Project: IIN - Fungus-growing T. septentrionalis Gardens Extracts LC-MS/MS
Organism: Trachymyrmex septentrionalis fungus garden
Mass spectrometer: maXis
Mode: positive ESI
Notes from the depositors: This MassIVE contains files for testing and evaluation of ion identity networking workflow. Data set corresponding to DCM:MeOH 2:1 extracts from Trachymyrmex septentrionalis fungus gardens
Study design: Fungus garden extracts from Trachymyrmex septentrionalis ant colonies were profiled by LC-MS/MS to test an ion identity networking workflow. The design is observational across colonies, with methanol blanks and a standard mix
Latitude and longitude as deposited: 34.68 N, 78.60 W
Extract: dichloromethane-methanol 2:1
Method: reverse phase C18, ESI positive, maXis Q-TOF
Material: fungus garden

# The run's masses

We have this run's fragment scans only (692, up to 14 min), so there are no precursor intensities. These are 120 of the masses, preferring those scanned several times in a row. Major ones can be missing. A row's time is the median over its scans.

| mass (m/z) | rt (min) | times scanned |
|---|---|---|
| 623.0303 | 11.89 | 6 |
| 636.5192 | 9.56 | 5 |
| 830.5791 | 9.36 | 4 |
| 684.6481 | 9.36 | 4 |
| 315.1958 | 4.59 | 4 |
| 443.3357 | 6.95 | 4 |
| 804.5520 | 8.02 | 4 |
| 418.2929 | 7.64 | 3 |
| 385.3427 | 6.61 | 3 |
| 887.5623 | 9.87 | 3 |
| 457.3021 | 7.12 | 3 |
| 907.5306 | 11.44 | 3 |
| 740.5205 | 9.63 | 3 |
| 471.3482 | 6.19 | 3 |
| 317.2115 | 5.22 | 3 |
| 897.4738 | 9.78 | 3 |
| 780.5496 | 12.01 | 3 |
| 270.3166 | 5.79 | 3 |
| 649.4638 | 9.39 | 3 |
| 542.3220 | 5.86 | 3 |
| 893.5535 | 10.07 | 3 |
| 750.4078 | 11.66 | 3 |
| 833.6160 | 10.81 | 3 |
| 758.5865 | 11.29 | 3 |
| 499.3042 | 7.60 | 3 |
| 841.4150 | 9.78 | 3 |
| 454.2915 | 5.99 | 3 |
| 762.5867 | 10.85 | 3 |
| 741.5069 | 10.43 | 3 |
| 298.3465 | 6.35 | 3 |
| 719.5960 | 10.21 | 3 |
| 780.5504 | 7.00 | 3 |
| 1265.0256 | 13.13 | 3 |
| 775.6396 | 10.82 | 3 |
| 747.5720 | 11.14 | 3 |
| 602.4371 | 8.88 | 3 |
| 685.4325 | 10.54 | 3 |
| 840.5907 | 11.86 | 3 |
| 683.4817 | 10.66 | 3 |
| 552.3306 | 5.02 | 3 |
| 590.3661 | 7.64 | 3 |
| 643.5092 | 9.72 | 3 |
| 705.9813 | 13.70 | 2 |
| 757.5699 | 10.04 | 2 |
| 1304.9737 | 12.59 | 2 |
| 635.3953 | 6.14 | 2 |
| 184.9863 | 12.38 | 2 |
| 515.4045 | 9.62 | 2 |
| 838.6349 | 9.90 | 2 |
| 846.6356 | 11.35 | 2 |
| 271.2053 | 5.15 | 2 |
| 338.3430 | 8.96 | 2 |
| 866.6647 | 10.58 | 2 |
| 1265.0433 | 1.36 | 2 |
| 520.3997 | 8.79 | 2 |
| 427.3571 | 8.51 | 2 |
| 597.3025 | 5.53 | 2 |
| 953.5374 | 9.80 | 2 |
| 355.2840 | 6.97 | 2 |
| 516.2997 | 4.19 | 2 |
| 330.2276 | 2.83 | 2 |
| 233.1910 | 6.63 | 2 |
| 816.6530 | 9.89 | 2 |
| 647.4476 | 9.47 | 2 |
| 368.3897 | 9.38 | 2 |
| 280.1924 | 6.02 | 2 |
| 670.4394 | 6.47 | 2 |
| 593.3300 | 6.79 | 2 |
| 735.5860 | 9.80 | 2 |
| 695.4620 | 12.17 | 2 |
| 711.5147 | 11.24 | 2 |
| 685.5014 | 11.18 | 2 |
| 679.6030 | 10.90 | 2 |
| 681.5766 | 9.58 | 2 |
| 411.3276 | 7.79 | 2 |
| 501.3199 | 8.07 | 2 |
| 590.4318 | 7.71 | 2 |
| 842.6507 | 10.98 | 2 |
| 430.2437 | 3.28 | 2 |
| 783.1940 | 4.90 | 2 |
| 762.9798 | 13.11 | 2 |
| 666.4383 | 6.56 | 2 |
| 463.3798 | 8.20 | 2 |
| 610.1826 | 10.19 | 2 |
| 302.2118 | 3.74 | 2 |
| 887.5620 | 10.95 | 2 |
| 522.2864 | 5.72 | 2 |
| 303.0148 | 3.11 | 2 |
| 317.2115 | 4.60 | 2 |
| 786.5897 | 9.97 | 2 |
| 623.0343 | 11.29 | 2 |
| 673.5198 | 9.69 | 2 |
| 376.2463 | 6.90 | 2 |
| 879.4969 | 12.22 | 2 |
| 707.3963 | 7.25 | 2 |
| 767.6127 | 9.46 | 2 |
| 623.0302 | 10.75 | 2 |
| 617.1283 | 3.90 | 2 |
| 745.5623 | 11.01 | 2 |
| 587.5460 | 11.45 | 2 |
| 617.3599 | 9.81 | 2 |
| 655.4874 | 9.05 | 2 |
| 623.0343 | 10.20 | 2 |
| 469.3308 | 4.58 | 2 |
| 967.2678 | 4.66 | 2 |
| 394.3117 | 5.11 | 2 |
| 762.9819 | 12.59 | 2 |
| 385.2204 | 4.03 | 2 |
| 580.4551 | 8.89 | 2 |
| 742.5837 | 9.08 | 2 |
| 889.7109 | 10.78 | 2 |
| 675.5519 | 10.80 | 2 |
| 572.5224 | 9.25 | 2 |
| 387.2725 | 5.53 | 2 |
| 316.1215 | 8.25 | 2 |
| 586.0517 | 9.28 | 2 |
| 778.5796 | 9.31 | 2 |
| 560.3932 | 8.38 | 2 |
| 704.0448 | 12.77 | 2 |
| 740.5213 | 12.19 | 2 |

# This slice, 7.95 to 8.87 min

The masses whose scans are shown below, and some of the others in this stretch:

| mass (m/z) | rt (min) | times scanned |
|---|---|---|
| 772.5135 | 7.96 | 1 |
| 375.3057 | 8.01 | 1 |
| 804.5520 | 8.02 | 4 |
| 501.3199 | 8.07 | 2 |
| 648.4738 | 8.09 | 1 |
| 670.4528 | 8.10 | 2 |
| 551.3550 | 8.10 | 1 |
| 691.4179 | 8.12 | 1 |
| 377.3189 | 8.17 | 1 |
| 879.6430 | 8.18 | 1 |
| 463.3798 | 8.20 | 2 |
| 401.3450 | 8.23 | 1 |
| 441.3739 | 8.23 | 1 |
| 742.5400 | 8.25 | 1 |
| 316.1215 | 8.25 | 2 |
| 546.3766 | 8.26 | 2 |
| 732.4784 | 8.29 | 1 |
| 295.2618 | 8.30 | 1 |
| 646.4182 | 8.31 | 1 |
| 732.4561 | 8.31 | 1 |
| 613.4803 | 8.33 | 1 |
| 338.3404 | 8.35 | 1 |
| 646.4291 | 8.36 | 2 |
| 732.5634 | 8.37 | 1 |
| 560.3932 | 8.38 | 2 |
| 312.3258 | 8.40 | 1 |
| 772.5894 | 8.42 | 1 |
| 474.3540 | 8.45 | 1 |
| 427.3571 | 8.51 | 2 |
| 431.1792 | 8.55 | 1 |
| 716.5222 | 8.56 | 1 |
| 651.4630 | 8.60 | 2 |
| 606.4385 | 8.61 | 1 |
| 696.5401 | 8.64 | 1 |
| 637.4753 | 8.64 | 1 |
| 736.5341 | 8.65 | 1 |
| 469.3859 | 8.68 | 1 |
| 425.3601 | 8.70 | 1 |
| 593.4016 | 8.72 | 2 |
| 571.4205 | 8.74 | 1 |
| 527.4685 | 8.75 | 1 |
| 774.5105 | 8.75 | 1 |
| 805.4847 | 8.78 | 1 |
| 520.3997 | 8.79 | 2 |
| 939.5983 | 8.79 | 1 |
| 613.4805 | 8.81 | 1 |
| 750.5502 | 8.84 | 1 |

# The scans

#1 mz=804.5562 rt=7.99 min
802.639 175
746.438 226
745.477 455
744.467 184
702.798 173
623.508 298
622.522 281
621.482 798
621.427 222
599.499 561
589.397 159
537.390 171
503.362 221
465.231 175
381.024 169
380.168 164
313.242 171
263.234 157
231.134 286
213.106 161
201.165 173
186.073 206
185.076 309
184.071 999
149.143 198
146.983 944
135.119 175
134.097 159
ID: Tentative composition C46H79NO8P+.

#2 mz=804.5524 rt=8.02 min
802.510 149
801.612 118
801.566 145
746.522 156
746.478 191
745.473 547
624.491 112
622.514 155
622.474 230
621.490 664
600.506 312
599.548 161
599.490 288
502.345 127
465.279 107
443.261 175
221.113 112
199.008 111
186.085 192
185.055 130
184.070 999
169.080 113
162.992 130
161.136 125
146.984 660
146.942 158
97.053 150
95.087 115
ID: Tentative composition C46H79NO8P+. Class: Glycerophospholipids.
Fragment ions:
  600.506 C35H71NO4P+
  502.345 C30H49NO3P+
  465.279 C26H42O5P+
  146.984 C4H4O4P+

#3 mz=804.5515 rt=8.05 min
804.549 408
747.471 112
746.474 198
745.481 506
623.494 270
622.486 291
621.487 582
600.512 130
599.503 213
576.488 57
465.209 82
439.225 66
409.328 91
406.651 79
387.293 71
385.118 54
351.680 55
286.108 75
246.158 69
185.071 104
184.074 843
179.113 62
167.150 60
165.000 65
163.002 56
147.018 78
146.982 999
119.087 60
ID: Tentatively the lipid PC 36:4 (C44H80NO8P, [M+Na]+).
Fragment ions:
  804.549 precursor
  746.474 C40H70NNaO8P+ (C4H10 lost)
  745.481 C41H71NaO8P+ (C3H9N lost)
  286.108 C16H16NO4+
  147.018 C3H9NaO3P+
  146.982 C2H5NaO4P+

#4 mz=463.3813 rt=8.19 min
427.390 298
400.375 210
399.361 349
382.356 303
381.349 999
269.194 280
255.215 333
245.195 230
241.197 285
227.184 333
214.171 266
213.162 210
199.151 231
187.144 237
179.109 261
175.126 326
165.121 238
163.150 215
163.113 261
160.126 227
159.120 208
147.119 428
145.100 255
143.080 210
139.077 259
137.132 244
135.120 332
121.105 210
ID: Tentative composition C29H51O4+. This scan alone may not settle the call. Much of the strong signal is not assigned to this ion.

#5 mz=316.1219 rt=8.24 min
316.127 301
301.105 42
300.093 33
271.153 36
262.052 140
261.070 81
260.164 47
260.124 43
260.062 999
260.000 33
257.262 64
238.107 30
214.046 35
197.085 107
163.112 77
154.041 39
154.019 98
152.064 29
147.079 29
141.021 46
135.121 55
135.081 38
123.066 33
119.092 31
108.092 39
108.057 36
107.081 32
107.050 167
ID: Ion formula C17H19ClN3O+; adduct and structure open. This scan alone may not settle the call. Much of the strong signal is not assigned to this ion.

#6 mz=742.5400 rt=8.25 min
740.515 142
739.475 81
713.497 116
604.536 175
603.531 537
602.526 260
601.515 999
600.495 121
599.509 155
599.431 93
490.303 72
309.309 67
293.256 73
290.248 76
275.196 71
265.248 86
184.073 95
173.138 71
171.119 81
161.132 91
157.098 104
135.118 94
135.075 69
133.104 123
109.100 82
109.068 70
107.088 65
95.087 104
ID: Ion formula C41H77NO8P+; adduct and structure open.
Fragment ions:
  603.531 C39H71O4+
  602.526 C35H73NO4P+
  601.515 C39H69O4+
  290.248 C19H32NO+
  184.073 C5H15NO4P+
  161.132 C12H17+
  135.118 C10H15+

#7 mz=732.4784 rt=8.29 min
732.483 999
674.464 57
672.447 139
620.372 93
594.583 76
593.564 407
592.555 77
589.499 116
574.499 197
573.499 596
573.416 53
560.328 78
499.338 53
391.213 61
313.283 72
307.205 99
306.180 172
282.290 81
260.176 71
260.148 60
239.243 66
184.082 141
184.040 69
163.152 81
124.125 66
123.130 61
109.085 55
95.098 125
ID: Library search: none. No formula scored well.

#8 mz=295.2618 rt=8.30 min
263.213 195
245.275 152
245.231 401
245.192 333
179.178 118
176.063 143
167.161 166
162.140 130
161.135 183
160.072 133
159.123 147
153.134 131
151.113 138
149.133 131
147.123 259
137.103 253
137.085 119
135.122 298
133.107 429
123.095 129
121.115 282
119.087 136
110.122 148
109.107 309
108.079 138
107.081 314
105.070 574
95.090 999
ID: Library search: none. No formula scored well. Small ions: 149.133 C11H17+.

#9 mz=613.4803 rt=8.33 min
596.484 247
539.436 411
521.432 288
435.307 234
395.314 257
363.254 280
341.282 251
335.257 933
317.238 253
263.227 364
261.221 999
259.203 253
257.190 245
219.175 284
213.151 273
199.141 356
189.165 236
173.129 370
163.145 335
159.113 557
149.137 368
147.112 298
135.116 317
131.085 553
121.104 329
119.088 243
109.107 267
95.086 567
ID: Likely formula C39H64O5 ([M+H]+, ion C39H65O5+).

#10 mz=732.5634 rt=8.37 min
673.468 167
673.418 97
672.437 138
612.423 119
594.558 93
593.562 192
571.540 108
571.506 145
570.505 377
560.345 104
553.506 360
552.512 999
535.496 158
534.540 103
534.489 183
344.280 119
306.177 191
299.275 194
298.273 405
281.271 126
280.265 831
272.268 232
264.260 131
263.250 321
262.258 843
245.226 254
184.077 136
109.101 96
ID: Tentative composition C40H78NO10+.
Fragment ions:
  571.540 C39H71O2+
  570.505 C34H68NO5+
  552.512 C38H66NO+
  534.489 C34H64NO3+
  344.280 C19H38NO4+
  298.273 C18H36NO2+
  280.265 C18H34NO+
  245.226 C18H29+
  184.077 C12H10NO+
  109.101 C8H13+

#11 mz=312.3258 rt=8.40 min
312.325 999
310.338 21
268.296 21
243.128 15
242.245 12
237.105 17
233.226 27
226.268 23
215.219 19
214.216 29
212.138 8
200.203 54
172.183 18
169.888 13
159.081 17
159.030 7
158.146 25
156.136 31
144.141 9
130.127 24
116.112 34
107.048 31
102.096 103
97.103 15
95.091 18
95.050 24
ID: Tentative composition C20H42NO+.

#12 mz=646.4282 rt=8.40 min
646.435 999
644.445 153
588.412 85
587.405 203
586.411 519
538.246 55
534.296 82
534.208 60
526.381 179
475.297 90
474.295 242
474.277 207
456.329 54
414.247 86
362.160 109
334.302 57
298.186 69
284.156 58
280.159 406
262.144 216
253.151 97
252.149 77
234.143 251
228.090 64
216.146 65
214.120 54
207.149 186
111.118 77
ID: Likely formula C35H61NO8 ([M+Na]+, ion C35H61NNaO8+). This scan alone may not settle the call.
Fragment ions:
  646.435 precursor
  362.160 C17H25NNaO6+
  298.186 C12H28NO7+
  262.144 C15H20NO3+
  214.120 C12H17NNaO+
  111.118 C8H15+

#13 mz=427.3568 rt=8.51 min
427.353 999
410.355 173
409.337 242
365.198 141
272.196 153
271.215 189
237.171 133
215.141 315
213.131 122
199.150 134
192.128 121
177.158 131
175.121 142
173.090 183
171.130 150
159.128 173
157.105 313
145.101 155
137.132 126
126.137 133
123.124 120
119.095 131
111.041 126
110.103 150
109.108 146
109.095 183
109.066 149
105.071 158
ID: Tentative composition C29H47O2+. Much of the strong signal is not assigned to this ion.

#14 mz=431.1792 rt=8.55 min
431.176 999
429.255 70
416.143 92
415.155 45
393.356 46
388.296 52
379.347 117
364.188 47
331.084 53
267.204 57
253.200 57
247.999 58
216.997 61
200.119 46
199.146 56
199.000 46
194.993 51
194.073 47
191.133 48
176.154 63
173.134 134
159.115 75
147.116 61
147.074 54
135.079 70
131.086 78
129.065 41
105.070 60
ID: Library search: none. No formula scored well. Small ions: 131.086 C10H11+, 105.070 C8H9+.

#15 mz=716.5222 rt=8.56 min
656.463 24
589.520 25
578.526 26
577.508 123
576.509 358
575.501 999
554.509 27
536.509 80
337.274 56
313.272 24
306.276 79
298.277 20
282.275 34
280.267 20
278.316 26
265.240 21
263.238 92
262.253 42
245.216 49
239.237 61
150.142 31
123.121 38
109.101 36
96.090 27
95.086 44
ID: Fragments are those of a phosphatidylethanolamine. Mass fits PE 34:2, C39H74NO8P, as [M+H]+. Only the total of carbons and double bonds is known.
Fragment ions:
  576.509 C33H71NO4P+
  575.501 C37H67O4+
  337.274 C21H37O3+
  263.238 C18H31O+
  262.253 C18H32N+
  239.237 C16H31O+
  95.086 C7H11+

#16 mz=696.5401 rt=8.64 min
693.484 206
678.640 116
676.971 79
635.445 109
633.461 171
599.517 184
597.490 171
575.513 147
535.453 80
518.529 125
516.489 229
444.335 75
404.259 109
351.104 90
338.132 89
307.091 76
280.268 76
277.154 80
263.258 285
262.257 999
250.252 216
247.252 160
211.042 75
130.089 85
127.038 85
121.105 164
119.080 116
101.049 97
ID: Tentative composition C40H74NO8+. Much of the strong signal is not assigned to this ion.

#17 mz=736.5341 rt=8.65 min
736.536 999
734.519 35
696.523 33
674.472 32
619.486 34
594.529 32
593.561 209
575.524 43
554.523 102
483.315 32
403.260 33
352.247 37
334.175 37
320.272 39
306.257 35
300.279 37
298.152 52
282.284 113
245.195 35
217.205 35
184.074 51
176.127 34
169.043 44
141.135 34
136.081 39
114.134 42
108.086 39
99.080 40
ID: Tentative composition C40H75NNaO9+. Class: Sphingolipids. Another ion of the same compound would help confirm this.
Fragment ions:
  736.536 precursor
  619.486 C36H68NaO6+
  575.524 C34H71O6+
  554.523 C36H69NNaO+
  176.127 C8H18NO3+
  99.080 C6H11O+

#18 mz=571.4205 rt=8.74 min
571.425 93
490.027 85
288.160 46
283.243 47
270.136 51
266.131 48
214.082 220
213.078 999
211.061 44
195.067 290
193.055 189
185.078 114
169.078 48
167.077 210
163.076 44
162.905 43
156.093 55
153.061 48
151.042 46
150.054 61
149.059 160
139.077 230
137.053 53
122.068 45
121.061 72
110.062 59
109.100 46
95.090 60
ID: Tentative composition C32H59O8+. Another ion of the same compound would help confirm this. Much of the strong signal is not assigned to this ion.

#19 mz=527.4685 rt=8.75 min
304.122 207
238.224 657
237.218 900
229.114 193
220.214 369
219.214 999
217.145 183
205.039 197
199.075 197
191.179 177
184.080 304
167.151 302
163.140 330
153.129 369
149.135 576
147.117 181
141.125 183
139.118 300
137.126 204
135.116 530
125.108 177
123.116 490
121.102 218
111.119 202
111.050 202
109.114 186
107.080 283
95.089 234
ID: Ion formula C32H63O5+; adduct and structure open. This scan alone may not settle the call. Much of the strong signal is not assigned to this ion.

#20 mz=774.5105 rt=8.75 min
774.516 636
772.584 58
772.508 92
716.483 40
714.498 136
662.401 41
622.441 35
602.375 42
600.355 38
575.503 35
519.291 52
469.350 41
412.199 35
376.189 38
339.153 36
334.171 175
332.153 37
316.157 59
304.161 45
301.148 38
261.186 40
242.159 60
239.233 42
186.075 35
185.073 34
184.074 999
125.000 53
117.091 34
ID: Lipid: PC 36:8 (C44H72NO8P, [M+H]+). Only the total of carbons and double bonds is known.
Fragment ions:
  316.157 C18H22NO4+
  261.186 C17H25O2+
  184.074 C5H15NO4P+
  125.000 C2H6O4P+

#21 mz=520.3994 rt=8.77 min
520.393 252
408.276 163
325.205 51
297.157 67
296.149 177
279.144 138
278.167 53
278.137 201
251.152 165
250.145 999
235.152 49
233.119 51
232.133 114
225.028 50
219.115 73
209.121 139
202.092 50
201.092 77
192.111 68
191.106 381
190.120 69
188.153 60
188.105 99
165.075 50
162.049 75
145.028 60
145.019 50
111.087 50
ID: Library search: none. Tentative formulas, best first: C31H54NO5+ 0.68. Assuming C31H54NO5+: assigned product ions: 408.276 C23H38NO5+, 296.149 C15H22NO5+, 278.137 C15H20NO4+, 250.145 C14H20NO3+, 233.119 C14H17O3+, 232.133 C14H18NO2+, 219.115 C17H15+, 201.092 C13H13O2+, 191.106 C12H15O2+, 188.105 C12H14NO+, 165.075 C6H13O5+, 145.028 C9H5O2+.

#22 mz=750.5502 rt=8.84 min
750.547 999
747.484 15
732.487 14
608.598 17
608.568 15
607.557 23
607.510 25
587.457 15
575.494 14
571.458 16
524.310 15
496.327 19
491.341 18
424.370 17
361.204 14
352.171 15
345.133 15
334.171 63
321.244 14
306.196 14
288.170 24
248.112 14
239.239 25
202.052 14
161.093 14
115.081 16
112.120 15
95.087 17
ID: Tentative composition C41H77NNaO9+. Another ion of the same compound would help confirm this.
Fragment ions:
  750.547 precursor
  321.244 C20H33O3+
  161.093 C9H14NaO+
  95.087 C7H11+

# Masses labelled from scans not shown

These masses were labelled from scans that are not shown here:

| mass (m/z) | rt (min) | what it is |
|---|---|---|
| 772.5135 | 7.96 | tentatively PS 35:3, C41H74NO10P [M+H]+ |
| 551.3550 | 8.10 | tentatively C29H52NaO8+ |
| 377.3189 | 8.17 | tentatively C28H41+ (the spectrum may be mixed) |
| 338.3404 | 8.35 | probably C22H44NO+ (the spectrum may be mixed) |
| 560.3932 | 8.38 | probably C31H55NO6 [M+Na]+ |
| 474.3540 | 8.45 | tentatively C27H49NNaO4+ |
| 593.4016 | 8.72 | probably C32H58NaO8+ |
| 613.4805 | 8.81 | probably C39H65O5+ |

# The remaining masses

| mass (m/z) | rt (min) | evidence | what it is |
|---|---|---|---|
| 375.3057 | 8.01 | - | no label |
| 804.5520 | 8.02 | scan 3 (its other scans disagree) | tentatively PC 36:4, C44H80NO8P [M+Na]+ |
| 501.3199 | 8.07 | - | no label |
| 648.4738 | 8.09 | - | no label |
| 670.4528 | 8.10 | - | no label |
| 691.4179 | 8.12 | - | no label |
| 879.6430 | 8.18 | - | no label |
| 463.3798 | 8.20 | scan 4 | tentatively C29H51O4+ (the spectrum may be mixed) |
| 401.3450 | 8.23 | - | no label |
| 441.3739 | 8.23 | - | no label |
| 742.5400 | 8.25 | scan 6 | C41H77NO8P+ |
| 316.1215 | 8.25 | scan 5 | probably C17H19ClN3O+ (the spectrum may be mixed) |
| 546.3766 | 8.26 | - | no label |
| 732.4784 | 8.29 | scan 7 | no label |
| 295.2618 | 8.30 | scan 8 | no label |
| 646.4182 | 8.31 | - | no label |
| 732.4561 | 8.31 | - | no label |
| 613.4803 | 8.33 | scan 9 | probably C39H64O5 [M+H]+ |
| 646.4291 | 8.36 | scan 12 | probably C35H61NO8 [M+Na]+ |
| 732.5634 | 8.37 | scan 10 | tentatively C40H78NO10+ |
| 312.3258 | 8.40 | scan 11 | tentatively C20H42NO+ |
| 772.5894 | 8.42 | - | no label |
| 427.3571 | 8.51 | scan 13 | tentatively C29H47O2+ (the spectrum may be mixed) |
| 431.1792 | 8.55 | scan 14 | no label |
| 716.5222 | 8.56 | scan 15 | PE 34:2, C39H74NO8P [M+H]+ |
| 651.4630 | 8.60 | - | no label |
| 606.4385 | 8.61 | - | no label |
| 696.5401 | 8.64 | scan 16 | tentatively C40H74NO8+ (the spectrum may be mixed) |
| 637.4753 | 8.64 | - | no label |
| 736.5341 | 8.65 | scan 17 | tentatively C40H75NNaO9+ |
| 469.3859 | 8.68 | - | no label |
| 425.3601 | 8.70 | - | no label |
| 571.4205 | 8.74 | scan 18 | tentatively C32H59O8+ (the spectrum may be mixed) |
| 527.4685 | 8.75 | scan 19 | probably C32H63O5+ (the spectrum may be mixed) |
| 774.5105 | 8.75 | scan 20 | PC 36:8, C44H72NO8P [M+H]+ |
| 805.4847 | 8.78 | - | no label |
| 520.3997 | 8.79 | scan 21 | no label |
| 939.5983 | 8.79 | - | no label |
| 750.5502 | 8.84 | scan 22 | tentatively C41H77NNaO9+ |